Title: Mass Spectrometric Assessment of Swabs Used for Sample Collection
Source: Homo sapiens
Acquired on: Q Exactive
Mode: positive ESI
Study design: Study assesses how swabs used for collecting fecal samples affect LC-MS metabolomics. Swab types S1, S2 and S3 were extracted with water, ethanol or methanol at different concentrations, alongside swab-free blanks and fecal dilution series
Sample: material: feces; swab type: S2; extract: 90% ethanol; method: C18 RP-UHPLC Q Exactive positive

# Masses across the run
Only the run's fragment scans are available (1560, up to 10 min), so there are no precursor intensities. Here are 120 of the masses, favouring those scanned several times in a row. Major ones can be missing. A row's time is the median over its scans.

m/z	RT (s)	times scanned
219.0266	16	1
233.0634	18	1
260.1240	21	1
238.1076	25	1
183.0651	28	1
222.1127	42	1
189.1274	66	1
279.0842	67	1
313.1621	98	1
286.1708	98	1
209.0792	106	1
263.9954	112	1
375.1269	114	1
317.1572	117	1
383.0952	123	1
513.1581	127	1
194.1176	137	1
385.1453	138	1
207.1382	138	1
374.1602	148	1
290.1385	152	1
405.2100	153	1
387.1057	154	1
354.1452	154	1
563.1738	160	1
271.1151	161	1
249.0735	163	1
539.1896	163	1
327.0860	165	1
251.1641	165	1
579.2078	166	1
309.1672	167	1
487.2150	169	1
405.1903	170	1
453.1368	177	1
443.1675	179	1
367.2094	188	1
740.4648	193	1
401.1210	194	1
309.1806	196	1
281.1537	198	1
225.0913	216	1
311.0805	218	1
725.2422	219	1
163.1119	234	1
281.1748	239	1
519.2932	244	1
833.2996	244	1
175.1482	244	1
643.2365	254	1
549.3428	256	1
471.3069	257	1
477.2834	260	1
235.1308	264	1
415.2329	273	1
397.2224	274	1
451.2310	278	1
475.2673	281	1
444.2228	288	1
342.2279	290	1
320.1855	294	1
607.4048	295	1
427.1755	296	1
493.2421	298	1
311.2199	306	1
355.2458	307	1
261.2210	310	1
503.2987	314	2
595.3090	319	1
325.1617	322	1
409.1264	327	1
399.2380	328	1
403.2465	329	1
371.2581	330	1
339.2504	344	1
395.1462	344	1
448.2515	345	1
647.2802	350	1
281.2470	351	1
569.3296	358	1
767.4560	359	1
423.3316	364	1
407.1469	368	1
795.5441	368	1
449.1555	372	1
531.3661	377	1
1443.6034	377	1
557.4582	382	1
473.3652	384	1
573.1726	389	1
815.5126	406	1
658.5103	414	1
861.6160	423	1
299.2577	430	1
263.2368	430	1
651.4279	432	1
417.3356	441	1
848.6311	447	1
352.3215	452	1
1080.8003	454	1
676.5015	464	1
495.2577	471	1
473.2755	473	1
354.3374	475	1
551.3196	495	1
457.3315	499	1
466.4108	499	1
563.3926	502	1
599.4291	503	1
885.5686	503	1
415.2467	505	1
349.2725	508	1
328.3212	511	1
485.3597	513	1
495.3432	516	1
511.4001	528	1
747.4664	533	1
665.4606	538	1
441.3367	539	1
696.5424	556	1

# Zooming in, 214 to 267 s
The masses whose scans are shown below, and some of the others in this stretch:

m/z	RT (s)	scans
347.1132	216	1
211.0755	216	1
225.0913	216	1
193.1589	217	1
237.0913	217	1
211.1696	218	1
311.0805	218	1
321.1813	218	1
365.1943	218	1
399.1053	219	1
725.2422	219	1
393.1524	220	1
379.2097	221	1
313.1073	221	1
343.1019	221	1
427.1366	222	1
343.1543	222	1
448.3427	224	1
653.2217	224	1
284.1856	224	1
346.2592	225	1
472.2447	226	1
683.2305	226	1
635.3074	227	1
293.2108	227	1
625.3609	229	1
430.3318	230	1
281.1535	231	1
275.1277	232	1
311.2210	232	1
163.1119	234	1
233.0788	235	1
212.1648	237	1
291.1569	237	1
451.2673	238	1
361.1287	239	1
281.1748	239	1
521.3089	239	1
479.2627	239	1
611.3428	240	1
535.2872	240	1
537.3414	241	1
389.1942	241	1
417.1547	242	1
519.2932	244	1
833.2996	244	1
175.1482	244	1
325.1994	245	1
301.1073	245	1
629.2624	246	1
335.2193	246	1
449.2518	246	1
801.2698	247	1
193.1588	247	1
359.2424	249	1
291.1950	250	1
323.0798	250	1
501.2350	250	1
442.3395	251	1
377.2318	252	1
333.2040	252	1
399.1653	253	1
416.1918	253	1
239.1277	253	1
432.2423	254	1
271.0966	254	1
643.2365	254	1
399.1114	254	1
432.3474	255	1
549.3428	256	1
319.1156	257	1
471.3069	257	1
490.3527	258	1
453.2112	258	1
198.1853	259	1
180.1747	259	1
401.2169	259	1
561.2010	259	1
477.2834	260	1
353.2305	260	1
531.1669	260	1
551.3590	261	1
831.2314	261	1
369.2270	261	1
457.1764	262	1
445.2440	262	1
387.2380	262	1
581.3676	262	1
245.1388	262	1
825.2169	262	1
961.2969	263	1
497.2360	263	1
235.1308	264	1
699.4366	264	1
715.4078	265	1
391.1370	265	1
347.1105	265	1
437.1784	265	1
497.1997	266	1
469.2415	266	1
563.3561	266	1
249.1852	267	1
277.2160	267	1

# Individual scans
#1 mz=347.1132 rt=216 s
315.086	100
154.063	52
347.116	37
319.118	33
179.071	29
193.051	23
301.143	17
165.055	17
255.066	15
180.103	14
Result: C18H19O7+; most likely C18H18O7 as [M+H]+. No structure assigned.
Assigned peaks: m/z 154.063 C8H10O3+•; m/z 165.055 C9H9O3+; m/z 179.071 C10H11O3+; m/z 193.051 C10H9O4+; m/z 255.066 C15H11O4+ loss of C3H8O3; m/z 315.086 C17H15O6+ loss of CH4O; m/z 319.118 C17H19O6+ loss of CO; m/z 347.116 C18H19O7+ precursor

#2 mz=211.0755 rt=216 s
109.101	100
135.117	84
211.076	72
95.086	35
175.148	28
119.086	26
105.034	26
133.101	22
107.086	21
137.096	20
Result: Ion formula C14H11O2+; adduct and structure open. Much of the strong signal is not assigned to this ion.

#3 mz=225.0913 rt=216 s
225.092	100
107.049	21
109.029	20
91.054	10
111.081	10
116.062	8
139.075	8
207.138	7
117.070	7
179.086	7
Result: Ion formula C15H13O2+; adduct and structure open.
Assigned peaks: m/z 91.054 C7H7+; m/z 107.049 C7H7O+; m/z 109.029 C6H5O2+; m/z 116.062 C9H8+•; m/z 117.070 C9H9+; m/z 179.086 C14H11+ loss of CH2O2; m/z 225.092 C15H13O2+ precursor

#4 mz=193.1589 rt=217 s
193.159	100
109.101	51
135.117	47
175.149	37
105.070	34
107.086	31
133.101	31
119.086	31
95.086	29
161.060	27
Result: Ion formula C13H21O+; adduct and structure open.
Assigned peaks: m/z 95.086 C7H11+ loss of C6H10O; m/z 105.070 C8H9+ loss of C5H12O; m/z 107.086 C8H11+ loss of C5H10O; m/z 109.101 C8H13+ loss of C5H8O; m/z 119.086 C9H11+ loss of C4H10O; m/z 133.101 C10H13+ loss of C3H8O; m/z 135.117 C10H15+ loss of C3H6O; m/z 175.149 C13H19+ loss of H2O; m/z 193.159 C13H21O+ precursor

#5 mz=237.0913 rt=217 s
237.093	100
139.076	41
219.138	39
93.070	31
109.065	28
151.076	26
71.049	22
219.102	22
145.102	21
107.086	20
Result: Small ions: 71.049 C4H7O+. No confident formula. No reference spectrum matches.

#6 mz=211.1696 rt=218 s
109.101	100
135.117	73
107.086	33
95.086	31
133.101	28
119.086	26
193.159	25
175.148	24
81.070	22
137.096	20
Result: Ion formula C13H23O2+; adduct and structure open.
Assigned peaks: m/z 81.070 C6H9+; m/z 95.086 C7H11+; m/z 107.086 C8H11+; m/z 109.101 C8H13+; m/z 133.101 C10H13+; m/z 135.117 C10H15+ loss of C3H8O2; m/z 137.096 C9H13O+ loss of C4H10O; m/z 175.148 C13H19+ loss of 2 H2O; m/z 193.159 C13H21O+ loss of H2O

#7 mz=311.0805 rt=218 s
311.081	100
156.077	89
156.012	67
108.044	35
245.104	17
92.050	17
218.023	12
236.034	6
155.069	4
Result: Putatively Sulfadimethoxine (C12H14N4O4S, [M+H]+): COc1cc(NS(=O)(=O)c2ccc(N)cc2)nc(OC)n1 The spectrum does not separate it from Sulfadoxine (COc1ncnc(NS(=O)(=O)c2ccc(N)cc2)c1OC).
Assigned peaks: m/z 92.050 C6H6N+; m/z 108.044 C6H6NO+; m/z 156.012 C6H6NO2S+; m/z 156.077 C6H10N3O2+; m/z 218.023 C6H8N3O4S+ loss of C6H7N; m/z 245.104 C12H13N4O2+ loss of H2O2S; m/z 311.081 C12H15N4O4S+ precursor

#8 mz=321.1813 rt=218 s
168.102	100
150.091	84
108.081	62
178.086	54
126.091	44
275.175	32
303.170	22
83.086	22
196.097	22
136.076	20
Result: C17H25N2O4+; most likely C17H24N2O4 as [M+H]+. No structure assigned.
Assigned peaks: m/z 83.086 C6H11+; m/z 108.081 C7H10N+; m/z 126.091 C7H12NO+; m/z 136.076 C8H10NO+; m/z 150.091 C9H12NO+; m/z 168.102 C9H14NO2+; m/z 178.086 C10H12NO2+; m/z 196.097 C10H14NO3+; m/z 275.175 C16H23N2O2+ loss of CH2O2; m/z 303.170 C17H23N2O3+ loss of H2O

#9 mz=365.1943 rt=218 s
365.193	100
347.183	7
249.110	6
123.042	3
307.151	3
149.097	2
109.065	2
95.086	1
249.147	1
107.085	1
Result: Ion formula probably C18H30NaO6+.
Assigned peaks: m/z 95.086 C7H11+; m/z 107.085 C8H11+; m/z 109.065 C7H9O+; m/z 123.042 C5H8NaO2+; m/z 149.097 C10H13O+; m/z 249.110 C12H18NaO4+; m/z 249.147 C13H22NaO3+; m/z 307.151 C15H24NaO5+ loss of C3H6O; m/z 347.183 C18H28NaO5+ loss of H2O; m/z 365.193 C18H30NaO6+ precursor

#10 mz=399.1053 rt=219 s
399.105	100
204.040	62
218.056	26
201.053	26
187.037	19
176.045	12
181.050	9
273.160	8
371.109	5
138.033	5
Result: C19H20NaO8+; most likely C19H20O8 as [M+Na]+. No structure assigned.
Structure candidates for C19H20O8 [M+Na]+, most likely first: COc1cc(C(=O)C(CO)Oc2c(OC)cc(C=O)cc2OC)ccc1O (in silico) (0.09); COc1cc(C(=O)COc2c(OC)cc(C=O)cc2OC)cc(OC)c1O (in silico) (0.08); COC1=CC(=O)C(CCCCCC2=C(O)C(=O)C(OC)=CC2=O)=C(O)C1=O (0.03); not listed (0.80)
Assigned peaks: m/z 176.045 C8H9NaO3+•; m/z 181.050 C9H9O4+; m/z 187.037 C9H8NaO3+; m/z 201.053 C10H10NaO3+; m/z 204.040 C9H9NaO4+•; m/z 218.056 C10H11NaO4+•; m/z 371.109 C18H20NaO7+ loss of CO; m/z 399.105 C19H20NaO8+ precursor

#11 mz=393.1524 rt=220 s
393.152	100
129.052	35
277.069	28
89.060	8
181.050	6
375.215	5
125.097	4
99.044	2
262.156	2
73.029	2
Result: C18H26NaO8+; most likely C18H26O8 as [M+Na]+. No structure assigned.
Structure candidates for C18H26O8 [M+Na]+, most likely first: CCOCCOCCOC(=O)c1ccccc1C(=O)OCCOCCO (in silico) (0.18); not listed (0.82)
Assigned peaks: m/z 73.029 C3H5O2+; m/z 89.060 C4H9O2+; m/z 99.044 C5H7O2+; m/z 125.097 C8H13O+; m/z 129.052 C4H10NaO3+; m/z 181.050 C9H9O4+; m/z 277.069 C12H14NaO6+; m/z 393.152 C18H26NaO8+ precursor

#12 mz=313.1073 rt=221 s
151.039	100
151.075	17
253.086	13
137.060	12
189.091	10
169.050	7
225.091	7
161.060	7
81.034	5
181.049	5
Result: Ion formula probably C18H17O5+.
Assigned peaks: m/z 81.034 C5H5O+; m/z 137.060 C8H9O2+; m/z 151.039 C8H7O3+; m/z 151.075 C9H11O2+; m/z 161.060 C10H9O2+; m/z 169.050 C8H9O4+; m/z 181.049 C9H9O4+; m/z 189.091 C12H13O2+; m/z 225.091 C15H13O2+ loss of C3H4O3; m/z 253.086 C16H13O3+ loss of C2H4O2

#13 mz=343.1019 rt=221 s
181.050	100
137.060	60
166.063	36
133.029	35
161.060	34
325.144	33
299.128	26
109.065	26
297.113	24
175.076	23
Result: Ion formula C15H19O9+; adduct and structure open.
Assigned peaks: m/z 109.065 C7H9O+; m/z 133.029 C8H5O2+; m/z 137.060 C8H9O2+; m/z 161.060 C10H9O2+; m/z 166.063 C9H10O3+•; m/z 175.076 C11H11O2+; m/z 181.050 C9H9O4+

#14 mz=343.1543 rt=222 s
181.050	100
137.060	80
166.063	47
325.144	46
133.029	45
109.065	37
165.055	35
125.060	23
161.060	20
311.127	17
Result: Ion formula C20H23O5+; adduct and structure open.
Assigned peaks: m/z 109.065 C7H9O+; m/z 125.060 C7H9O2+; m/z 133.029 C8H5O2+; m/z 137.060 C8H9O2+; m/z 161.060 C10H9O2+; m/z 165.055 C9H9O3+; m/z 166.063 C9H10O3+•; m/z 181.050 C9H9O4+; m/z 325.144 C20H21O4+ loss of H2O

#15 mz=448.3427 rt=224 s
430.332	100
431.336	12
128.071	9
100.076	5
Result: Ion formula C27H46NO4+; adduct and structure open.
Assigned peaks: m/z 100.076 C5H10NO+; m/z 128.071 C6H10NO2+; m/z 430.332 C27H44NO3+ loss of H2O

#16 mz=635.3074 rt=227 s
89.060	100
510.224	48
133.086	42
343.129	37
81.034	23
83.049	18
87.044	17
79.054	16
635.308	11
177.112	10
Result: Ion formula probably C34H43N4O8+.
Assigned peaks: m/z 79.054 C6H7+; m/z 81.034 C5H5O+; m/z 83.049 C5H7O+; m/z 87.044 C4H7O2+; m/z 343.129 C18H19N2O5+; m/z 510.224 C27H32N3O7+; m/z 635.308 C34H43N4O8+ precursor

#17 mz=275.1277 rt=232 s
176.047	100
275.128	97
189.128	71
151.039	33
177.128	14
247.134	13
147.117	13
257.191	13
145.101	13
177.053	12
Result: Ion formula C16H19O4+; adduct and structure open.
Assigned peaks: m/z 145.101 C11H13+; m/z 147.117 C11H15+; m/z 151.039 C8H7O3+; m/z 176.047 C10H8O3+•; m/z 177.128 C12H17O+ loss of C4H2O3; m/z 189.128 C13H17O+ loss of C3H2O3; m/z 247.134 C15H19O3+ loss of CO; m/z 275.128 C16H19O4+ precursor

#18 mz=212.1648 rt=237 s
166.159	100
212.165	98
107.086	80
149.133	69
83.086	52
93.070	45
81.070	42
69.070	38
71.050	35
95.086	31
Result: Ion formula C12H22NO2+; adduct and structure open.
Assigned peaks: m/z 69.070 C5H9+; m/z 71.050 C4H7O+; m/z 81.070 C6H9+; m/z 83.086 C6H11+; m/z 93.070 C7H9+; m/z 95.086 C7H11+; m/z 107.086 C8H11+; m/z 149.133 C11H17+ loss of CH5NO2; m/z 166.159 C11H20N+ loss of CH2O2; m/z 212.165 C12H22NO2+ precursor

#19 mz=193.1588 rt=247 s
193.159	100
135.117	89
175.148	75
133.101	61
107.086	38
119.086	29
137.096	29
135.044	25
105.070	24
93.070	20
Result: C13H21O+; most likely C13H20O as [M+H]+. No structure assigned.
Structure candidates for C13H20O [M+H]+, most likely first: Ionone, CC(=O)C=CC1C(C)=CCCC1(C)C (0.10); 1-(3-methyl-6-prop-1-en-2-ylcyclohex-2-en-1-yl)propan-2-one, C=C(C)C1CCC(C)=CC1CC(C)=O (0.05); pseudoionone, CC(=O)C=CC=C(C)CCC=C(C)C (0.04); not listed (0.81)
Assigned peaks: m/z 93.070 C7H9+; m/z 105.070 C8H9+ loss of C5H12O; m/z 107.086 C8H11+ loss of C5H10O; m/z 119.086 C9H11+ loss of C4H10O; m/z 133.101 C10H13+ loss of C3H8O; m/z 135.117 C10H15+ loss of C3H6O; m/z 137.096 C9H13O+ loss of C4H8; m/z 175.148 C13H19+ loss of H2O; m/z 193.159 C13H21O+ precursor

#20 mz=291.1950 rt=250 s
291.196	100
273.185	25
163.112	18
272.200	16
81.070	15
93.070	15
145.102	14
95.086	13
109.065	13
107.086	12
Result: C18H27O3+; most likely C18H26O3 as [M+H]+. No structure assigned.
Assigned peaks: m/z 81.070 C6H9+; m/z 93.070 C7H9+; m/z 95.086 C7H11+; m/z 107.086 C8H11+; m/z 109.065 C7H9O+; m/z 145.102 C11H13+; m/z 163.112 C11H15O+; m/z 273.185 C18H25O2+ loss of H2O; m/z 291.196 C18H27O3+ precursor

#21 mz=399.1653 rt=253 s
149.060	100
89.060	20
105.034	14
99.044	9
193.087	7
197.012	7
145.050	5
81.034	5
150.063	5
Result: C19H27O9+; most likely C19H26O9 as [M+H]+. No structure assigned.
Structure candidates for C19H26O9 [M+H]+, most likely first: O=C(CCC(=O)OCCOCCOC(=O)c1ccccc1)OCCOCCO (in silico) (0.13); O=C(O)CCC(=O)OCCOCCOCCOCCOC(=O)c1ccccc1 (in silico) (0.03); not listed (0.84)
Assigned peaks: m/z 81.034 C5H5O+; m/z 89.060 C4H9O2+; m/z 99.044 C5H7O2+; m/z 105.034 C7H5O+; m/z 145.050 C6H9O4+; m/z 149.060 C9H9O2+; m/z 193.087 C11H13O3+

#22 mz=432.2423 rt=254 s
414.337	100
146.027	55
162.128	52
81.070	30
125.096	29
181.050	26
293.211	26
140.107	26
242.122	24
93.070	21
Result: Small ions: 162.128 C11H16N+, 140.107 C8H14NO+, 125.096 C8H13O+, 93.070 C7H9+, 81.070 C6H9+. No confident formula. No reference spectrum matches.

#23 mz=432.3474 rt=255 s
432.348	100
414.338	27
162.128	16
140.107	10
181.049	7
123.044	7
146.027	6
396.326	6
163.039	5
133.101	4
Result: C27H46NO3+; most likely C27H45NO3 as [M+H]+. No structure assigned.
Structure candidates for C27H45NO3 [M+H]+, most likely first: Peimine, CC1CCC2N(C1)CC1C3CC4C(CC(O)C5CC(O)CCC54C)C3CCC1C2(C)O (0.10); CC1CCC2(NC1)OC1CC3C4CCC5CC(O)CCC5(C)C4CCC3(C)C1C2(C)O (in silico) (0.05); CC1CNC2C(C)C3C(CC4C5CCC6CC(O)CCC6(C)C5CCC43C)OC2(O)C1 (0.05); CC1CCC(C(C)(O)C2C(O)CC3C4CCC5CC(O)CCC5(C)C4CCC32C)=NC1 (in silico) (0.03); CC1CCC2C(C)C3CCC4(O)C(CC5C4CC(O)C4CC(O)CCC45C)C3CN2C1 (0.03); not listed (0.74)
Assigned peaks: m/z 123.044 C7H7O2+; m/z 133.101 C10H13+; m/z 140.107 C8H14NO+; m/z 162.128 C11H16N+; m/z 163.039 C9H7O3+; m/z 396.326 C27H42NO+ loss of 2 H2O; m/z 414.338 C27H44NO2+ loss of H2O; m/z 432.348 C27H46NO3+ precursor

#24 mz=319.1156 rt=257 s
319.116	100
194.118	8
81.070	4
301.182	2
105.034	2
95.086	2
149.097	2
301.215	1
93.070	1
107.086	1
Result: Small ions: 149.097 C10H13O+, 107.086 C8H11+, 95.086 C7H11+, 93.070 C7H9+, 81.070 C6H9+. No confident formula. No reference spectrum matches.

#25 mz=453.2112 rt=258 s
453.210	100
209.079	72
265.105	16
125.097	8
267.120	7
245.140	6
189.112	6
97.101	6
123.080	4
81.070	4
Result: C21H34NaO9+; most likely C21H34O9 as [M+Na]+. No structure assigned.
Assigned peaks: m/z 81.070 C6H9+; m/z 97.101 C7H13+; m/z 123.080 C8H11O+; m/z 125.097 C8H13O+; m/z 189.112 C9H17O4+; m/z 209.079 C9H14NaO4+; m/z 245.140 C12H21O5+; m/z 265.105 C12H18NaO5+; m/z 267.120 C12H20NaO5+; m/z 453.210 C21H34NaO9+ precursor

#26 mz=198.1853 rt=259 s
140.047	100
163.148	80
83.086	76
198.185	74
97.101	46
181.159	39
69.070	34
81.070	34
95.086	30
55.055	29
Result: Ion formula C12H24NO+; adduct and structure open.
Assigned peaks: m/z 55.055 C4H7+; m/z 69.070 C5H9+; m/z 81.070 C6H9+; m/z 83.086 C6H11+; m/z 95.086 C7H11+; m/z 97.101 C7H13+; m/z 163.148 C12H19+ loss of H2O + NH3; m/z 181.159 C12H21O+ loss of NH3; m/z 198.185 C12H24NO+ precursor

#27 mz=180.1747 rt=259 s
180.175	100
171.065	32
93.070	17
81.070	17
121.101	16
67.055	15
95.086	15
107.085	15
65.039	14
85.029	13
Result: Ion formula C12H22N+; adduct and structure open. Possibly formed in the source.
Assigned peaks: m/z 65.039 C5H5+; m/z 67.055 C5H7+; m/z 81.070 C6H9+ loss of C6H13N; m/z 93.070 C7H9+ loss of C5H13N; m/z 95.086 C7H11+ loss of C5H11N; m/z 107.085 C8H11+ loss of C4H11N; m/z 121.101 C9H13+ loss of C3H9N; m/z 180.175 C12H22N+ precursor

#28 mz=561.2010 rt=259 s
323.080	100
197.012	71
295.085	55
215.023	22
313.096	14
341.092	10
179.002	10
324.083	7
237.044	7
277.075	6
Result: Ranked ion formulas (unconfirmed): C26H33N4O8S+ 0.14. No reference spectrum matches.

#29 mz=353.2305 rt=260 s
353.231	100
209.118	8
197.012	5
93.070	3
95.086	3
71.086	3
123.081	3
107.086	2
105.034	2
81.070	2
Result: Small ions: 123.081 C8H11O+, 107.086 C8H11+, 95.086 C7H11+, 93.070 C7H9+, 81.070 C6H9+, 71.086 C5H11+. No confident formula. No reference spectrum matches.

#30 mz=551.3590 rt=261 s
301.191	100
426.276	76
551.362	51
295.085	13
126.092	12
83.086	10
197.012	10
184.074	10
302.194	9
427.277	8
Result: Ion formula probably C32H47N4O4+.
Assigned peaks: m/z 83.086 C6H11+; m/z 126.092 C7H12NO+; m/z 295.085 C17H13NO4+•; m/z 301.191 C18H25N2O2+; m/z 426.276 C25H36N3O3+; m/z 551.362 C32H47N4O4+ precursor

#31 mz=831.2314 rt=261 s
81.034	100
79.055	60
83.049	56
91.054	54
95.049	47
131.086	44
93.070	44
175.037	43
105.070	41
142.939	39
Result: Small ions: 131.086 C10H11+, 105.070 C8H9+, 95.049 C6H7O+, 93.070 C7H9+, 91.054 C7H7+, 83.049 C5H7O+, 81.034 C5H5O+, 79.055 C6H7+. Often a marker: 91.054 (benzyl or tropylium); isomers are possible. No confident formula. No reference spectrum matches.

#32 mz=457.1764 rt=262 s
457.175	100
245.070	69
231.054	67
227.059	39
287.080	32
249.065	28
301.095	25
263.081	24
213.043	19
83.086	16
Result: Small ions: 83.086 C6H11+. Ranked ion formulas (unconfirmed): C24H26FN2O6+ 0.22. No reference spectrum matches.

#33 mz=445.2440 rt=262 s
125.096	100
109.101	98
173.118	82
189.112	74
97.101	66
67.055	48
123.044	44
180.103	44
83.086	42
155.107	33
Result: C22H37O9+; most likely C22H36O9 as [M+H]+. No structure assigned.
Assigned peaks: m/z 67.055 C5H7+; m/z 83.086 C6H11+; m/z 97.101 C7H13+; m/z 109.101 C8H13+; m/z 123.044 C7H7O2+; m/z 125.096 C8H13O+; m/z 155.107 C9H15O2+; m/z 173.118 C9H17O3+; m/z 189.112 C9H17O4+

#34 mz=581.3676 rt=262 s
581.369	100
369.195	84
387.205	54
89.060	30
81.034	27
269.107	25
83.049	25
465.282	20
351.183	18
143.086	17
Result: Small ions: 143.086 C11H11+, 89.060 C4H9O2+, 83.049 C5H7O+, 81.034 C5H5O+. Often a marker: 89.060 (polyethylene glycol unit); isomers are possible. No confident formula. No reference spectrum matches.

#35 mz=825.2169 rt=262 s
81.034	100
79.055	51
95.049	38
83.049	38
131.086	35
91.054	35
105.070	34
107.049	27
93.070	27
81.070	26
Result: Small ions: 131.086 C10H11+, 107.049 C7H7O+, 105.070 C8H9+, 95.049 C6H7O+, 93.070 C7H9+, 91.054 C7H7+, 83.049 C5H7O+, 81.070 C6H9+, 81.034 C5H5O+, 79.055 C6H7+. Often a marker: 91.054 (benzyl or tropylium); isomers are possible. No confident formula. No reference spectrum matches.

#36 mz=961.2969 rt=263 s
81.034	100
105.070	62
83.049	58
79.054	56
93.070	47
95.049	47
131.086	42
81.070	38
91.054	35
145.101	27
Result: Small ions: 145.101 C11H13+, 131.086 C10H11+, 105.070 C8H9+, 95.049 C6H7O+, 93.070 C7H9+, 91.054 C7H7+, 83.049 C5H7O+, 81.070 C6H9+, 81.034 C5H5O+, 79.054 C6H7+. Often a marker: 91.054 (benzyl or tropylium); isomers are possible. No confident formula. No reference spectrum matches.

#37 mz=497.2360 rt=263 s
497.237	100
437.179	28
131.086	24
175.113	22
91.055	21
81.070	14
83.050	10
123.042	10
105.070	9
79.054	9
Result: Ion formula probably C20H42KO11+. Another ion of the same compound would help confirm this.
Assigned peaks: m/z 79.054 C6H7+; m/z 81.070 C6H9+; m/z 83.050 C5H7O+; m/z 91.055 C7H7+; m/z 105.070 C8H9+; m/z 131.086 C10H11+; m/z 175.113 C12H15O+; m/z 437.179 C17H34KO10+ loss of C3H8O; m/z 497.237 C20H42KO11+ precursor

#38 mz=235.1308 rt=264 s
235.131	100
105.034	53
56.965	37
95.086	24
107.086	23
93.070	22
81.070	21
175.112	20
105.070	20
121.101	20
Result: Ion formula C12H20NaO3+; adduct and structure open. Another ion of the same compound would help confirm this.
Assigned peaks: m/z 81.070 C6H9+; m/z 93.070 C7H9+; m/z 95.086 C7H11+; m/z 105.034 C7H5O+; m/z 105.070 C8H9+; m/z 107.086 C8H11+; m/z 121.101 C9H13+; m/z 175.112 C12H15O+; m/z 235.131 C12H20NaO3+ precursor

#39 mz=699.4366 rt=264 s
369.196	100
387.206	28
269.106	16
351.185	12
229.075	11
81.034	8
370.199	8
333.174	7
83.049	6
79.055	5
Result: Small ions: 83.049 C5H7O+, 81.034 C5H5O+, 79.055 C6H7+. No confident formula. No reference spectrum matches.

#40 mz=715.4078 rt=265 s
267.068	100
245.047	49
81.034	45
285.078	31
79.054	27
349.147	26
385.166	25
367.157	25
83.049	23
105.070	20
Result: Small ions: 105.070 C8H9+, 83.049 C5H7O+, 81.034 C5H5O+, 79.054 C6H7+. No confident formula. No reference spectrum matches.

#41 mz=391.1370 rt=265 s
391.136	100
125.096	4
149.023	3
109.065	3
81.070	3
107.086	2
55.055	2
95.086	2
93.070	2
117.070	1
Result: Ion formula probably C18H24NaO8+.
Assigned peaks: m/z 55.055 C4H7+; m/z 81.070 C6H9+; m/z 93.070 C7H9+; m/z 95.086 C7H11+; m/z 107.086 C8H11+; m/z 109.065 C7H9O+; m/z 117.070 C9H9+; m/z 125.096 C8H13O+; m/z 149.023 C8H5O3+; m/z 391.136 C18H24NaO8+ precursor

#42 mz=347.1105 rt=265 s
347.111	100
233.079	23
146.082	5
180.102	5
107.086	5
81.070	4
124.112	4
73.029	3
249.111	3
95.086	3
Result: Ion formula probably C16H20NaO7+.
Assigned peaks: m/z 73.029 C3H5O2+; m/z 81.070 C6H9+; m/z 95.086 C7H11+; m/z 107.086 C8H11+; m/z 233.079 C11H14NaO4+; m/z 249.111 C14H17O4+ loss of C2H3NaO3; m/z 347.111 C16H20NaO7+ precursor

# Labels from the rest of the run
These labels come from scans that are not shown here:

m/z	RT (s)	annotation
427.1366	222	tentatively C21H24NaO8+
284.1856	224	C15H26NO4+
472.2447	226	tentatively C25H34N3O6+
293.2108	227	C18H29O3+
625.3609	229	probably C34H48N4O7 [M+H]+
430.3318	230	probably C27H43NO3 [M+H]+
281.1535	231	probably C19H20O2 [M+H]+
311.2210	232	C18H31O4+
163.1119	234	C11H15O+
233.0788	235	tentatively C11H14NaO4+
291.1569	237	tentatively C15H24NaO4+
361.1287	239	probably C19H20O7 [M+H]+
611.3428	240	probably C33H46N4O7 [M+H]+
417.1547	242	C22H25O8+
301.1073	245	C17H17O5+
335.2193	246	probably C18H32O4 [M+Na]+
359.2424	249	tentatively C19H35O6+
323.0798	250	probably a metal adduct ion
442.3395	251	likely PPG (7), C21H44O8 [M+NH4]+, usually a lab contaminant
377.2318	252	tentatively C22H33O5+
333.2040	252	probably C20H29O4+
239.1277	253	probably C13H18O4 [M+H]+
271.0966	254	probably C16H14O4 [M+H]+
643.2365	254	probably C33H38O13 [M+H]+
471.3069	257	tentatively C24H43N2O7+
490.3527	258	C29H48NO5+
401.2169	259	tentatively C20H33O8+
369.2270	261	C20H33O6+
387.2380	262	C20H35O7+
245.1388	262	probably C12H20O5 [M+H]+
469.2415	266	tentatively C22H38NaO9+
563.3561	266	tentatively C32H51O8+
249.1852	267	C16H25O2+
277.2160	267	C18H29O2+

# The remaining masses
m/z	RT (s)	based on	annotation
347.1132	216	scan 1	probably C18H18O7 [M+H]+
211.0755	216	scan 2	probably C14H11O2+ (the spectrum may be mixed)
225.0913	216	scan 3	C15H13O2+
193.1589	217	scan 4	C13H21O+
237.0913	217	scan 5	not assigned
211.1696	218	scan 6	C13H23O2+
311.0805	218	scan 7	putatively Sulfadimethoxine or an isomer, C12H14N4O4S [M+H]+, often an added standard
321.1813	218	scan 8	probably C17H24N2O4 [M+H]+
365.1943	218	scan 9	tentatively C18H30NaO6+
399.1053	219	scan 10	probably C19H20O8 [M+Na]+
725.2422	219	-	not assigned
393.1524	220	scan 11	probably C18H26O8 [M+Na]+
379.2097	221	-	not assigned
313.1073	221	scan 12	tentatively C18H17O5+
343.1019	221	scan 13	C15H19O9+
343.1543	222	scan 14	C20H23O5+
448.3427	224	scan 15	C27H46NO4+
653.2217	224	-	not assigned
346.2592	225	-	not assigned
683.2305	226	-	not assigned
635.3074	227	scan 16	tentatively C34H43N4O8+
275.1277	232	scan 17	C16H19O4+
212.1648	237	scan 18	C12H22NO2+
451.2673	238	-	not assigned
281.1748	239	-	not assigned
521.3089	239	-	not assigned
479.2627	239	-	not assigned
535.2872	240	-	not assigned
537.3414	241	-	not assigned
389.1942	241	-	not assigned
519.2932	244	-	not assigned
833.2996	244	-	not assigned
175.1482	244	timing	probably [M+H-H2O]+ of the molecule that gives 193.1588 (C13H20O)
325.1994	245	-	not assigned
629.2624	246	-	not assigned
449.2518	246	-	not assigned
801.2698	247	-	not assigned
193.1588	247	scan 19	probably C13H20O [M+H]+
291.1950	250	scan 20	probably C18H26O3 [M+H]+
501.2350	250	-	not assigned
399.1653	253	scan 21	probably C19H26O9 [M+H]+
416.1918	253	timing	probably [M+NH4]+ of the molecule that gives 399.1653 (C19H26O9)
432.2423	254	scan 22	not assigned
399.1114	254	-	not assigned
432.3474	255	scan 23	probably C27H45NO3 [M+H]+
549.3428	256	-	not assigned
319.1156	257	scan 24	not assigned
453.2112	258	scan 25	probably C21H34O9 [M+Na]+
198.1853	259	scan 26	C12H24NO+
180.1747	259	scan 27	C12H22N+
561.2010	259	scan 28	not assigned
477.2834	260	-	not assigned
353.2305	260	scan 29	not assigned
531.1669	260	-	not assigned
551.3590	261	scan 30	tentatively C32H47N4O4+
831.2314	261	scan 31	not assigned
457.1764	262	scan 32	not assigned
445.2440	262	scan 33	probably C22H36O9 [M+H]+
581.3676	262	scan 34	not assigned
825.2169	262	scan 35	not assigned
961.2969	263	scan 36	not assigned
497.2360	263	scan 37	tentatively C20H42KO11+
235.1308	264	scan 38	probably C12H20NaO3+
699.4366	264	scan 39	not assigned
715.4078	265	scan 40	not assigned
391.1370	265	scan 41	tentatively C18H24NaO8+
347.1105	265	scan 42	tentatively C16H20NaO7+
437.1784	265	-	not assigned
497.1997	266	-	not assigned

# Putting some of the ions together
- At 247 s, 2 masses probably come from one molecule, C13H20O: 193.1588 [M+H]+ and 175.1482 [M+H-H2O]+.
- At 253 s, 2 masses probably come from one molecule, C19H26O9: 399.1653 [M+H]+ and 416.1918 [M+NH4]+.